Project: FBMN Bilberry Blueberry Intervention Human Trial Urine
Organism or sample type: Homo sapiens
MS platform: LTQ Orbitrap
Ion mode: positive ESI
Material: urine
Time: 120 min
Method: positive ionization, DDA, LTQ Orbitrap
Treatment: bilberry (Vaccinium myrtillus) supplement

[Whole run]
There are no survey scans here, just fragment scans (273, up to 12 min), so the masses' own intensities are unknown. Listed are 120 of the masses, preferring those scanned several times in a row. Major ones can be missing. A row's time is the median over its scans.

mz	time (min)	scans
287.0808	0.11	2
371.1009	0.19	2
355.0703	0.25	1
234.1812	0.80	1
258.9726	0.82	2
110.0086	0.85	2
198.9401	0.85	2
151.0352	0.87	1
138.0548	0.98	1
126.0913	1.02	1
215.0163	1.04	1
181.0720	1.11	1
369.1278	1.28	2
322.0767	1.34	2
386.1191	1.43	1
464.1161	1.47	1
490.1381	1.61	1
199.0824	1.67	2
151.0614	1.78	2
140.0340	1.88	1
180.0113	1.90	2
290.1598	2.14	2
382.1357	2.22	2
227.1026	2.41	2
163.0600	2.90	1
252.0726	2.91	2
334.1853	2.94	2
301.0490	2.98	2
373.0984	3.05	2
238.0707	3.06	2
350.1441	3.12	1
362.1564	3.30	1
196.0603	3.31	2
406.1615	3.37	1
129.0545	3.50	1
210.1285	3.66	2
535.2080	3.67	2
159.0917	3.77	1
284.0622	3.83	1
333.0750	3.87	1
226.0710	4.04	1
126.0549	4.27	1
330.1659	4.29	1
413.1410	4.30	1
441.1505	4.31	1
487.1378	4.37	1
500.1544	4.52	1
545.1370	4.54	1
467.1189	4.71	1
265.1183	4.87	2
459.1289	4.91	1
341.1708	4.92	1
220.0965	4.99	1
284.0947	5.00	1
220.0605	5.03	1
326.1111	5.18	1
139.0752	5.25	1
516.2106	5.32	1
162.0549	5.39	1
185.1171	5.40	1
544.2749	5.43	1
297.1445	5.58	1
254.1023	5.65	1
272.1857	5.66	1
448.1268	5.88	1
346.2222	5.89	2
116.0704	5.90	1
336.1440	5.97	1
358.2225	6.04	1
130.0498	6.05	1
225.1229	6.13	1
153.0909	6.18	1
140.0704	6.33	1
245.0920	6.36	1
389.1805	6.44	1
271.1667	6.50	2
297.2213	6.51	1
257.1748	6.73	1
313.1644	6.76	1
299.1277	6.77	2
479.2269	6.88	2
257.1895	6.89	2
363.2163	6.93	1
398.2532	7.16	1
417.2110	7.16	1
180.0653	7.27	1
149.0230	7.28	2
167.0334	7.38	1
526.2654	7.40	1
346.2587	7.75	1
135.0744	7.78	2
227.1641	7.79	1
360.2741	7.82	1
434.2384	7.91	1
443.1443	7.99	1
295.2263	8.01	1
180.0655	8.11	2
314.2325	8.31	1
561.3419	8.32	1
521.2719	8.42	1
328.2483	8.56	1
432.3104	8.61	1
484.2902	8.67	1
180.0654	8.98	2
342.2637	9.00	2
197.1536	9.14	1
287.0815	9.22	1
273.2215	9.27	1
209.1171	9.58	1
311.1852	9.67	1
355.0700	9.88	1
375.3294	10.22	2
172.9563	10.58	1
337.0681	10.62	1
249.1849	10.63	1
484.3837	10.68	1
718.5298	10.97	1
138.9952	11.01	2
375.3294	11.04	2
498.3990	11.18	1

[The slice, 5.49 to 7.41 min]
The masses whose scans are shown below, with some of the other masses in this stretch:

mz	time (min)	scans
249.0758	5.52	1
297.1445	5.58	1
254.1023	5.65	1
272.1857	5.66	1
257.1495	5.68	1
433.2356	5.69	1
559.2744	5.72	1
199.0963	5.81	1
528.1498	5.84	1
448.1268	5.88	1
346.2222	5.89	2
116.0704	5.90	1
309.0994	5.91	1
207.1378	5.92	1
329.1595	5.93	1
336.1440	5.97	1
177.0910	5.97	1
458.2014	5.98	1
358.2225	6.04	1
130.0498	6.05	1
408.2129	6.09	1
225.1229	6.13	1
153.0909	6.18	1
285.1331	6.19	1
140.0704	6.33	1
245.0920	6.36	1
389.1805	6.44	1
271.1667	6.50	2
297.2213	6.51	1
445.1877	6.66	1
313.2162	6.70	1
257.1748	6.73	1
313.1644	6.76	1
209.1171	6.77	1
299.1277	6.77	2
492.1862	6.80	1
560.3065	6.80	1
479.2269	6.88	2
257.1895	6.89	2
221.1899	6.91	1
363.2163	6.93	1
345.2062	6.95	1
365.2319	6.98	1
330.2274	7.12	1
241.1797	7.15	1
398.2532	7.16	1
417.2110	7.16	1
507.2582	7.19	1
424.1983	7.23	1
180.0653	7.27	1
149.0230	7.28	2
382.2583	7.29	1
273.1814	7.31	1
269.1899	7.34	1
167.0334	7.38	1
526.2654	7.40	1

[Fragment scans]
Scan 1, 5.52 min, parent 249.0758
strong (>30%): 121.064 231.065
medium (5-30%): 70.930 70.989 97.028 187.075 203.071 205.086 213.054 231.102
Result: Ion C13H13O5+, likely [M+H]+ of C13H12O5; structure open. Confidence 0.83.
Peak assignments:
- 97.028: C5H5O2+
- 121.064: C8H9O+
- 187.075: C12H11O2+
- 203.071: C12H11O3+
- 205.086: C12H13O3+
- 213.054: C13H9O3+
- 231.065: C13H11O4+

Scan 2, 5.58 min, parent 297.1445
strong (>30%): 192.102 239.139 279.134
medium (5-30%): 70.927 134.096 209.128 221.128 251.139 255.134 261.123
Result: Ion C14H21N2O5+, likely [M+H]+ of C14H20N2O5; structure open. Confidence 0.90.
Peak assignments:
- 134.096: C9H12N+
- 192.102: C11H14NO2+
- 209.128: C11H17N2O2+
- 221.128: C12H17N2O2+
- 239.139: C12H19N2O3+
- 251.139: C13H19N2O3+
- 255.134: C12H19N2O4+
- 261.123: C14H17N2O3+
- 279.134: C14H19N2O4+

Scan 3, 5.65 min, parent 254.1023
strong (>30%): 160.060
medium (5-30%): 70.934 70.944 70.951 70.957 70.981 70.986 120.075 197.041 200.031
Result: Tentative composition C12H16NO5+. Much of the strong signal is not assigned to this ion.

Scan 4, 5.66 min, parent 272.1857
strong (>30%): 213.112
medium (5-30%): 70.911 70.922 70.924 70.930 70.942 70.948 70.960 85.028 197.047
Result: Tentative composition C14H26NO4+. Much of the strong signal is not assigned to this ion.

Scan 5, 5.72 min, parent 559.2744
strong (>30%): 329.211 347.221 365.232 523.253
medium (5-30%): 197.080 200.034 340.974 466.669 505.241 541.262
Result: Composition C27H43O12+; not identified further. Confidence 0.99. Likely class: Steroids and steroid derivatives.
Peak assignments:
- 197.080: C10H13O4+
- 329.211: C21H29O3+
- 347.221: C21H31O4+
- 365.232: C21H33O5+
- 505.241: C27H37O9+
- 523.253: C27H39O10+
- 541.262: C27H41O11+

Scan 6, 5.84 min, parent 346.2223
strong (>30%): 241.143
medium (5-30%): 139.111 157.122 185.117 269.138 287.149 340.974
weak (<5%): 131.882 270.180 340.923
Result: Ion C17H32NO6+, likely [M+NH4]+ of C17H28O6; structure open. Confidence 0.89.
Peak assignments:
- 139.111: C9H15O+
- 157.122: C9H17O2+
- 185.117: C10H17O3+
- 241.143: C13H21O4+
- 269.138: C14H21O5+
- 287.149: C14H23O6+

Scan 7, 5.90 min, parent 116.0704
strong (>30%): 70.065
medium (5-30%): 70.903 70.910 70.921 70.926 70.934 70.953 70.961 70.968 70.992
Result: Ion C5H10NO2+, likely [M+H]+ of C5H9NO2; structure open. Confidence 0.96. Likely class: Carboxylic acids and derivatives.
Peak assignments:
- 70.065: C4H8N+
Possible structures for C5H9NO2 [M+H]+ (probability):
- Proline, O=C(O)C1CCCN1 (0.21)
- other (0.79)

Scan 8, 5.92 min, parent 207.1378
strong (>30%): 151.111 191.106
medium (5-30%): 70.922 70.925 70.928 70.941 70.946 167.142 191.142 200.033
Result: Composition C13H19O2+; not identified further. Much of the strong signal is not assigned to this ion.

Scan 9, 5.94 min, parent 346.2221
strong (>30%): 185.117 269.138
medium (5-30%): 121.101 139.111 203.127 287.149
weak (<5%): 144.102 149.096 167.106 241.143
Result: Composition C17H32NO6+; not identified further. Confidence 1.00.
Peak assignments:
- 121.101: C9H13+
- 139.111: C9H15O+
- 149.096: C10H13O+
- 185.117: C10H17O3+
- 203.127: C10H19O4+
- 269.138: C14H21O5+
- 287.149: C14H23O6+

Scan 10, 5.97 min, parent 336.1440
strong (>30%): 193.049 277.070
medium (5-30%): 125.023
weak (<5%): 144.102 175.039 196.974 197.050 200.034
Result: The ion is best explained as C17H22NO6+.
Peak assignments:
- 125.023: C6H5O3+
- 193.049: C10H9O4+
- 277.070: C14H13O6+

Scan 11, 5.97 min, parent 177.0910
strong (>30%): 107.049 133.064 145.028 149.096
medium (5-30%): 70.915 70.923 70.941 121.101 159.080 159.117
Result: Ion C11H13O2+, likely [M+H]+ of C11H12O2; structure open. Confidence 0.74.
Peak assignments:
- 107.049: C7H7O+
- 121.101: C9H13+
- 133.064: C9H9O+
- 149.096: C10H13O+
- 159.080: C11H11O+

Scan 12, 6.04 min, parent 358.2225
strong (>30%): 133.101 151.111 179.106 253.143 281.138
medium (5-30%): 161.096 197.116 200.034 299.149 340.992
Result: Composition C18H32NO6+; not identified further. Confidence 0.99.
Peak assignments:
- 133.101: C10H13+
- 151.111: C10H15O+
- 161.096: C11H13O+
- 179.106: C11H15O2+
- 253.143: C14H21O4+
- 281.138: C15H21O5+
- 299.149: C15H23O6+

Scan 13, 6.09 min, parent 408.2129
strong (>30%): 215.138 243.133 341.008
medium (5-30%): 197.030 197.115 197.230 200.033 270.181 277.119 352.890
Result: Tentative composition C20H30N3O6+. Confidence 0.57.
Peak assignments:
- 197.115: C9H15N3O2+•
- 215.138: C10H19N2O3+
- 243.133: C11H19N2O4+
- 270.181: C13H24N3O3+

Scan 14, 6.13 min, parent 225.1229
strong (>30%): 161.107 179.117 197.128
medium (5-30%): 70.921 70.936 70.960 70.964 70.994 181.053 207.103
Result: Ion C11H17N2O3+, likely [M+H]+ of C11H16N2O3; structure open. Confidence 0.87.
Peak assignments:
- 161.107: C10H13N2+
- 179.117: C10H15N2O+
- 197.128: C10H17N2O2+

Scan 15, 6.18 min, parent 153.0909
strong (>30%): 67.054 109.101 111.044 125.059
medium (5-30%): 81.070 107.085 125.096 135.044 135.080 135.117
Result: Composition C9H13O2+; not identified further. Confidence 1.00.
Peak assignments:
- 67.054: C5H7+
- 81.070: C6H9+
- 107.085: C8H11+
- 109.101: C8H13+
- 111.044: C6H7O2+
- 125.059: C7H9O2+
- 125.096: C8H13O+
- 135.080: C9H11O+

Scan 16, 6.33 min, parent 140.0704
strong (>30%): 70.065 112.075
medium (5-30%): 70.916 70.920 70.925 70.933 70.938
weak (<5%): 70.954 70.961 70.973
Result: Ion C7H10NO2+, likely [M+H]+ of C7H9NO2; structure open. Confidence 0.78.
Peak assignments:
- 70.065: C4H8N+
- 112.075: C6H10NO+

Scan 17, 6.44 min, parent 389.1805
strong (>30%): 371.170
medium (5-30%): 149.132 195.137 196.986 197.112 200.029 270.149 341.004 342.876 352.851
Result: Composition C18H29O9+; not identified further. Possibly formed in the source. Confidence 0.91.
Peak assignments:
- 149.132: C11H17+
- 195.137: C12H19O2+
- 371.170: C18H27O8+

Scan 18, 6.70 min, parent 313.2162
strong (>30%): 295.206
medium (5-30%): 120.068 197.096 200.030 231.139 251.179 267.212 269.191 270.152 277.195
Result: Ion C21H29O2+, likely [M+H]+ of C21H28O2; structure open. Confidence 0.81.
Peak assignments:
- 197.096: C14H13O+
- 251.179: C19H23+
- 277.195: C21H25+
- 295.206: C21H27O+
Possible structures (probability):
- 6beta-hydroxyprogesterone, CC(=O)C1CCC2C3CC(O)C4=CC(=O)CCC4(C)C3CCC12C as [M+H-H2O]+ (0.09)
- dydrogesterone, CC(=O)C1CCC2C3C=CC4=CC(=O)CCC4(C)C3CCC12C as [M+H]+ (0.08)
- other (0.83)

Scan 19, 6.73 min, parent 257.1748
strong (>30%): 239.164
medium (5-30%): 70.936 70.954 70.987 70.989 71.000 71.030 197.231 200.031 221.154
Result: Tentative composition C14H25O4+. Confidence 0.81.
Peak assignments:
- 221.154: C14H21O2+
- 239.164: C14H23O3+

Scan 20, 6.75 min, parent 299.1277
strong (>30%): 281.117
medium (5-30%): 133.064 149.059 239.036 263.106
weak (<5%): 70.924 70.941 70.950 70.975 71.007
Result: Ion C18H19O4+, likely [M+H]+ of C18H18O4; structure open. This scan alone may not settle the call. Confidence 0.81.
Peak assignments:
- 133.064: C9H9O+
- 149.059: C9H9O2+
- 263.106: C18H15O2+
- 281.117: C18H17O3+
Possible structures for C18H18O4 [M+H]+ (probability):
- Enterolactone, O=C1OCC(Cc2cccc(O)c2)C1Cc1cccc(O)c1 (0.19)
- other (0.81)

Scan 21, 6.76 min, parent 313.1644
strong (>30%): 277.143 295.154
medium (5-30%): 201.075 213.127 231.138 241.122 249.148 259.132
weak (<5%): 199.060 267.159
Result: Ion C16H25O6+, likely [M+H]+ of C16H24O6; structure open. Confidence 0.86.
Peak assignments:
- 199.060: C9H11O5+
- 201.075: C9H13O5+
- 213.127: C15H17O+
- 231.138: C15H19O2+
- 241.122: C16H17O2+
- 249.148: C15H21O3+
- 259.132: C16H19O3+
- 267.159: C15H23O4+
- 277.143: C16H21O4+
- 295.154: C16H23O5+

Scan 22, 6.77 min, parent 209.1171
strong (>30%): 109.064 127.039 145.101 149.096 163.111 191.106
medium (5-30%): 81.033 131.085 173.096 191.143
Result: Composition C12H17O3+; not identified further. Confidence 1.00.
Peak assignments:
- 81.033: C5H5O+
- 109.064: C7H9O+
- 127.039: C6H7O3+
- 131.085: C10H11+
- 145.101: C11H13+
- 149.096: C10H13O+
- 163.111: C11H15O+
- 173.096: C12H13O+
- 191.106: C12H15O2+

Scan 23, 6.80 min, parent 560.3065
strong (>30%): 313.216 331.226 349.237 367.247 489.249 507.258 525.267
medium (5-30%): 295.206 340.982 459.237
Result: Ion C27H46NO11+, likely [M+NH4]+ of C27H42O11; structure open. Confidence 0.96. Likely class: Steroids and steroid derivatives.
Peak assignments:
- 295.206: C21H27O+
- 331.226: C21H31O3+
- 349.237: C21H33O4+
- 367.247: C21H35O5+
- 459.237: C26H35O7+
- 489.249: C27H37O8+
- 507.258: C27H39O9+
- 525.267: C27H41O10+
Possible structures for C27H42O11 [M+NH4]+ (probability):
- Cortolone-3-glucuronide, CC12CC(OC3OC(C(=O)O)C(O)C(O)C3O)CCC1CCC1C2C(=O)CC2(C)C1CCC2(O)C(O)CO (0.27)
- CC12CCC(O)CC1CCC1C2C(O)CC2(C)C1CCC2(O)C(=O)COC1OC(C(=O)O)C(O)C(O)C1O (0.12)
- CC12CCC(OC3OC(C(=O)O)C(O)C(O)C3O)CC1CCC1C2C(=O)CC2(C)C1CCC2(O)C(O)CO (0.10)
- CC12CC(=O)C(OC3OC(C(=O)O)C(O)C(O)C3O)CC1CCC1C2C(O)CC2(C)C1CCC2(O)CCO (0.03)
- other (0.48)

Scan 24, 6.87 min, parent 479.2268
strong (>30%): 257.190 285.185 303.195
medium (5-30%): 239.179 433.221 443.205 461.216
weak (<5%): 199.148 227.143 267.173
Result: Composition C25H35O9+; not identified further. Confidence 0.99.
Peak assignments:
- 239.179: C18H23+
- 257.190: C18H25O+
- 285.185: C19H25O2+
- 303.195: C19H27O3+
- 433.221: C24H33O7+
- 443.205: C25H31O7+
- 461.216: C25H33O8+

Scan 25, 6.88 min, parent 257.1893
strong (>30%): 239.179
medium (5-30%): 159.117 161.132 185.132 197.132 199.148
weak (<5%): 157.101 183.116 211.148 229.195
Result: Composition C18H25O+; not identified further. Confidence 1.00.
Peak assignments:
- 159.117: C12H15+
- 161.132: C12H17+
- 183.116: C14H15+
- 185.132: C14H17+
- 197.132: C15H17+
- 199.148: C15H19+
- 239.179: C18H23+

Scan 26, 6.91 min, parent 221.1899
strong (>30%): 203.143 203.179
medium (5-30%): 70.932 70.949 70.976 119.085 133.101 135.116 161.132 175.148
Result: Composition C15H25O+; not identified further. Confidence 1.00.
Peak assignments:
- 119.085: C9H11+
- 133.101: C10H13+
- 135.116: C10H15+
- 161.132: C12H17+
- 175.148: C13H19+
- 203.179: C15H23+
Possible structures for C15H24O [M+H]+ (probability):
- b-Caryophyllene oxide, C=C1CCC2OC2(C)CCC2C1CC2(C)C (0.06)
- Nootkatol, C=C(C)C1CCC2=CC(O)CC(C)C2(C)C1 (0.05)
- Cyperol, C=C(C)C1CCC2(C)CCC(O)C(C)=C2C1 (0.04)
- other (0.85)

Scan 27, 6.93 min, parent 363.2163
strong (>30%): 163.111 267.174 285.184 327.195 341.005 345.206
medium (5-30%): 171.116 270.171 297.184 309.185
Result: Ion C21H31O5+, likely [M+H]+ of C21H30O5; structure open. Confidence 0.92. Likely class: Steroids and steroid derivatives.
Peak assignments:
- 163.111: C11H15O+
- 171.116: C13H15+
- 267.174: C19H23O+
- 285.184: C19H25O2+
- 297.184: C20H25O2+
- 309.185: C21H25O2+
- 327.195: C21H27O3+
- 345.206: C21H29O4+
Possible structures for C21H30O5 [M+H]+ (probability):
- CC12CCC(=O)C=C1CCC1C2C(=O)CC2(C)C1CCC2(O)C(O)CO (0.18)
- CC12CCC(=O)C=C1CCC1C2C(O)CC23COC(O)(CO)C2CCC13 (0.08)
- CC12CCC(=O)C=C1CCC1C2C(O)CC2(C)C1CCC21OC1(O)CO (0.06)
- CC12CCC(=O)C=C1CCC1C2C(=O)CC2(C)C(C(O)CO)CCC12O (0.05)
- other (0.63)

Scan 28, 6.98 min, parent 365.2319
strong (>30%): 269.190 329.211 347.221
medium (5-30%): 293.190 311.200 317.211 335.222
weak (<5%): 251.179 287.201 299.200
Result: Composition C21H33O5+; not identified further. Confidence 1.00. Likely class: Steroids and steroid derivatives.
Peak assignments:
- 269.190: C19H25O+
- 293.190: C21H25O+
- 311.200: C21H27O2+
- 317.211: C20H29O3+
- 329.211: C21H29O3+
- 335.222: C20H31O4+
- 347.221: C21H31O4+

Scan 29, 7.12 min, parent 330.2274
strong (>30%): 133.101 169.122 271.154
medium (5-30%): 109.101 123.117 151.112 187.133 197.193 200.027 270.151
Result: Composition C17H32NO5+; not identified further. Confidence 0.95. Likely class: Fatty Acyls.
Peak assignments:
- 109.101: C8H13+
- 123.117: C9H15+
- 133.101: C10H13+
- 151.112: C10H15O+
- 169.122: C10H17O2+
- 187.133: C10H19O3+
- 271.154: C14H23O5+

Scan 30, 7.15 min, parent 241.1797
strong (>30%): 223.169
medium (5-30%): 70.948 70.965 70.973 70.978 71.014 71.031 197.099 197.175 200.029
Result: Composition C14H25O3+; not identified further. Confidence 0.93.
Peak assignments:
- 71.014: C3H3O2+
- 223.169: C14H23O2+

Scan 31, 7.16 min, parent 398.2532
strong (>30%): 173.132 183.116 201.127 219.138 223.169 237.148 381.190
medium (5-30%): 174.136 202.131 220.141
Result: Composition C21H36NO6+; not identified further. Confidence 0.98. Likely class: Fatty Acyls.
Peak assignments:
- 173.132: C13H17+
- 183.116: C14H15+
- 201.127: C14H17O+
- 219.138: C14H19O2+
- 223.169: C14H23O2+
- 237.148: C14H21O3+

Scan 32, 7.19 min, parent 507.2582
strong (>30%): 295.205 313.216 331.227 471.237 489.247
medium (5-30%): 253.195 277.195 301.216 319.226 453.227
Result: Tentative composition C27H39O9+. Confidence 0.67.
Peak assignments:
- 253.195: C19H25+
- 277.195: C21H25+
- 295.205: C21H27O+
- 301.216: C20H29O2+
- 313.216: C21H29O2+
- 319.226: C20H31O3+
- 331.227: C21H31O3+
- 453.227: C27H33O6+
- 471.237: C27H35O7+
- 489.247: C27H37O8+

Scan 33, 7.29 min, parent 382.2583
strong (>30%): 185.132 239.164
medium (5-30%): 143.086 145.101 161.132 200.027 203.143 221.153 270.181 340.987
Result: Composition C21H36NO5+; not identified further. Confidence 0.94.
Peak assignments:
- 143.086: C11H11+
- 145.101: C11H13+
- 161.132: C12H17+
- 185.132: C14H17+
- 203.143: C14H19O+
- 221.153: C14H21O2+
- 239.164: C14H23O3+

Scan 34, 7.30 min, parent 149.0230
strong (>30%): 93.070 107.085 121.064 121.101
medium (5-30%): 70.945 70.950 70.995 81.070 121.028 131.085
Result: Tentative composition C8H5O3+. This scan alone may not settle the call. Much of the strong signal is not assigned to this ion.

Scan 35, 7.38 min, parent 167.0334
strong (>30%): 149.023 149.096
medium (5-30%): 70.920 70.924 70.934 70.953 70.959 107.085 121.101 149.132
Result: Tentative composition C8H7O4+. Much of the strong signal is not assigned to this ion.

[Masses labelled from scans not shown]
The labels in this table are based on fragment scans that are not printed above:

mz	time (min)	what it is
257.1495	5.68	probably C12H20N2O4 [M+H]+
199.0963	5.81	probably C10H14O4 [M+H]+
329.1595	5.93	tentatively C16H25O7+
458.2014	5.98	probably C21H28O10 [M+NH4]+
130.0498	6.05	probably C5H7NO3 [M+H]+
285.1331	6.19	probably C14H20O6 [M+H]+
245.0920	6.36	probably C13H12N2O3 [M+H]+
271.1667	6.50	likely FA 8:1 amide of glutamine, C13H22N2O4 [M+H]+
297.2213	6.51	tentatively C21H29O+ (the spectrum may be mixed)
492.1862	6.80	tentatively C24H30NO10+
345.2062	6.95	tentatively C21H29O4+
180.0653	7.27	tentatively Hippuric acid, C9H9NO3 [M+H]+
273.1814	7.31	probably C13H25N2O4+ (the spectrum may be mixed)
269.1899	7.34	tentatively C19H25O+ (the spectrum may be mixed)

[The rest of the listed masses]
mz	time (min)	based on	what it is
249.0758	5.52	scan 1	probably C13H12O5 [M+H]+
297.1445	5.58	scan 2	probably C14H20N2O5 [M+H]+
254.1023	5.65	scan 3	tentatively C12H16NO5+ (the spectrum may be mixed)
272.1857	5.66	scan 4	tentatively C14H26NO4+ (the spectrum may be mixed)
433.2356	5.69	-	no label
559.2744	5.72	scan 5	C27H43O12+
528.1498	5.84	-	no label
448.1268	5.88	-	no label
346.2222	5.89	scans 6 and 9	probably C17H28O6 [M+NH4]+
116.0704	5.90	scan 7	probably C5H9NO2 [M+H]+
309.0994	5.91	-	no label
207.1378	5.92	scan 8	probably C13H19O2+ (the spectrum may be mixed)
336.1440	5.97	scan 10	C17H22NO6+
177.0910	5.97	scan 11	probably C11H12O2 [M+H]+
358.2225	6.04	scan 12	C18H32NO6+
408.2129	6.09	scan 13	tentatively C20H30N3O6+
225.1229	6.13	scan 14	probably C11H16N2O3 [M+H]+
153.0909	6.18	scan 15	C9H13O2+
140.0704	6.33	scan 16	probably C7H9NO2 [M+H]+
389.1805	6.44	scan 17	probably C18H29O9+
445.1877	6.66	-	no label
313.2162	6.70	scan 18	probably C21H28O2 [M+H]+
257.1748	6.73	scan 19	tentatively C14H25O4+
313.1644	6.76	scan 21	probably C16H24O6 [M+H]+
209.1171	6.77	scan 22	C12H17O3+
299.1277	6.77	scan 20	probably C18H18O4 [M+H]+
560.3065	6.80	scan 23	probably C27H42O11 [M+NH4]+
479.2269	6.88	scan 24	C25H35O9+
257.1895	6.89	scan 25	C18H25O+
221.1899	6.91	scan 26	C15H25O+
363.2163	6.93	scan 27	probably C21H30O5 [M+H]+
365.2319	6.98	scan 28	C21H33O5+
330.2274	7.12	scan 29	C17H32NO5+
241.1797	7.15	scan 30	C14H25O3+
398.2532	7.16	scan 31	C21H36NO6+
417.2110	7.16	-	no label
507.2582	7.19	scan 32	tentatively C27H39O9+
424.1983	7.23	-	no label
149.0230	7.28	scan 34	tentatively C8H5O3+ (the spectrum may be mixed)
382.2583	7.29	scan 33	C21H36NO5+
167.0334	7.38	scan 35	tentatively C8H7O4+ (the spectrum may be mixed)
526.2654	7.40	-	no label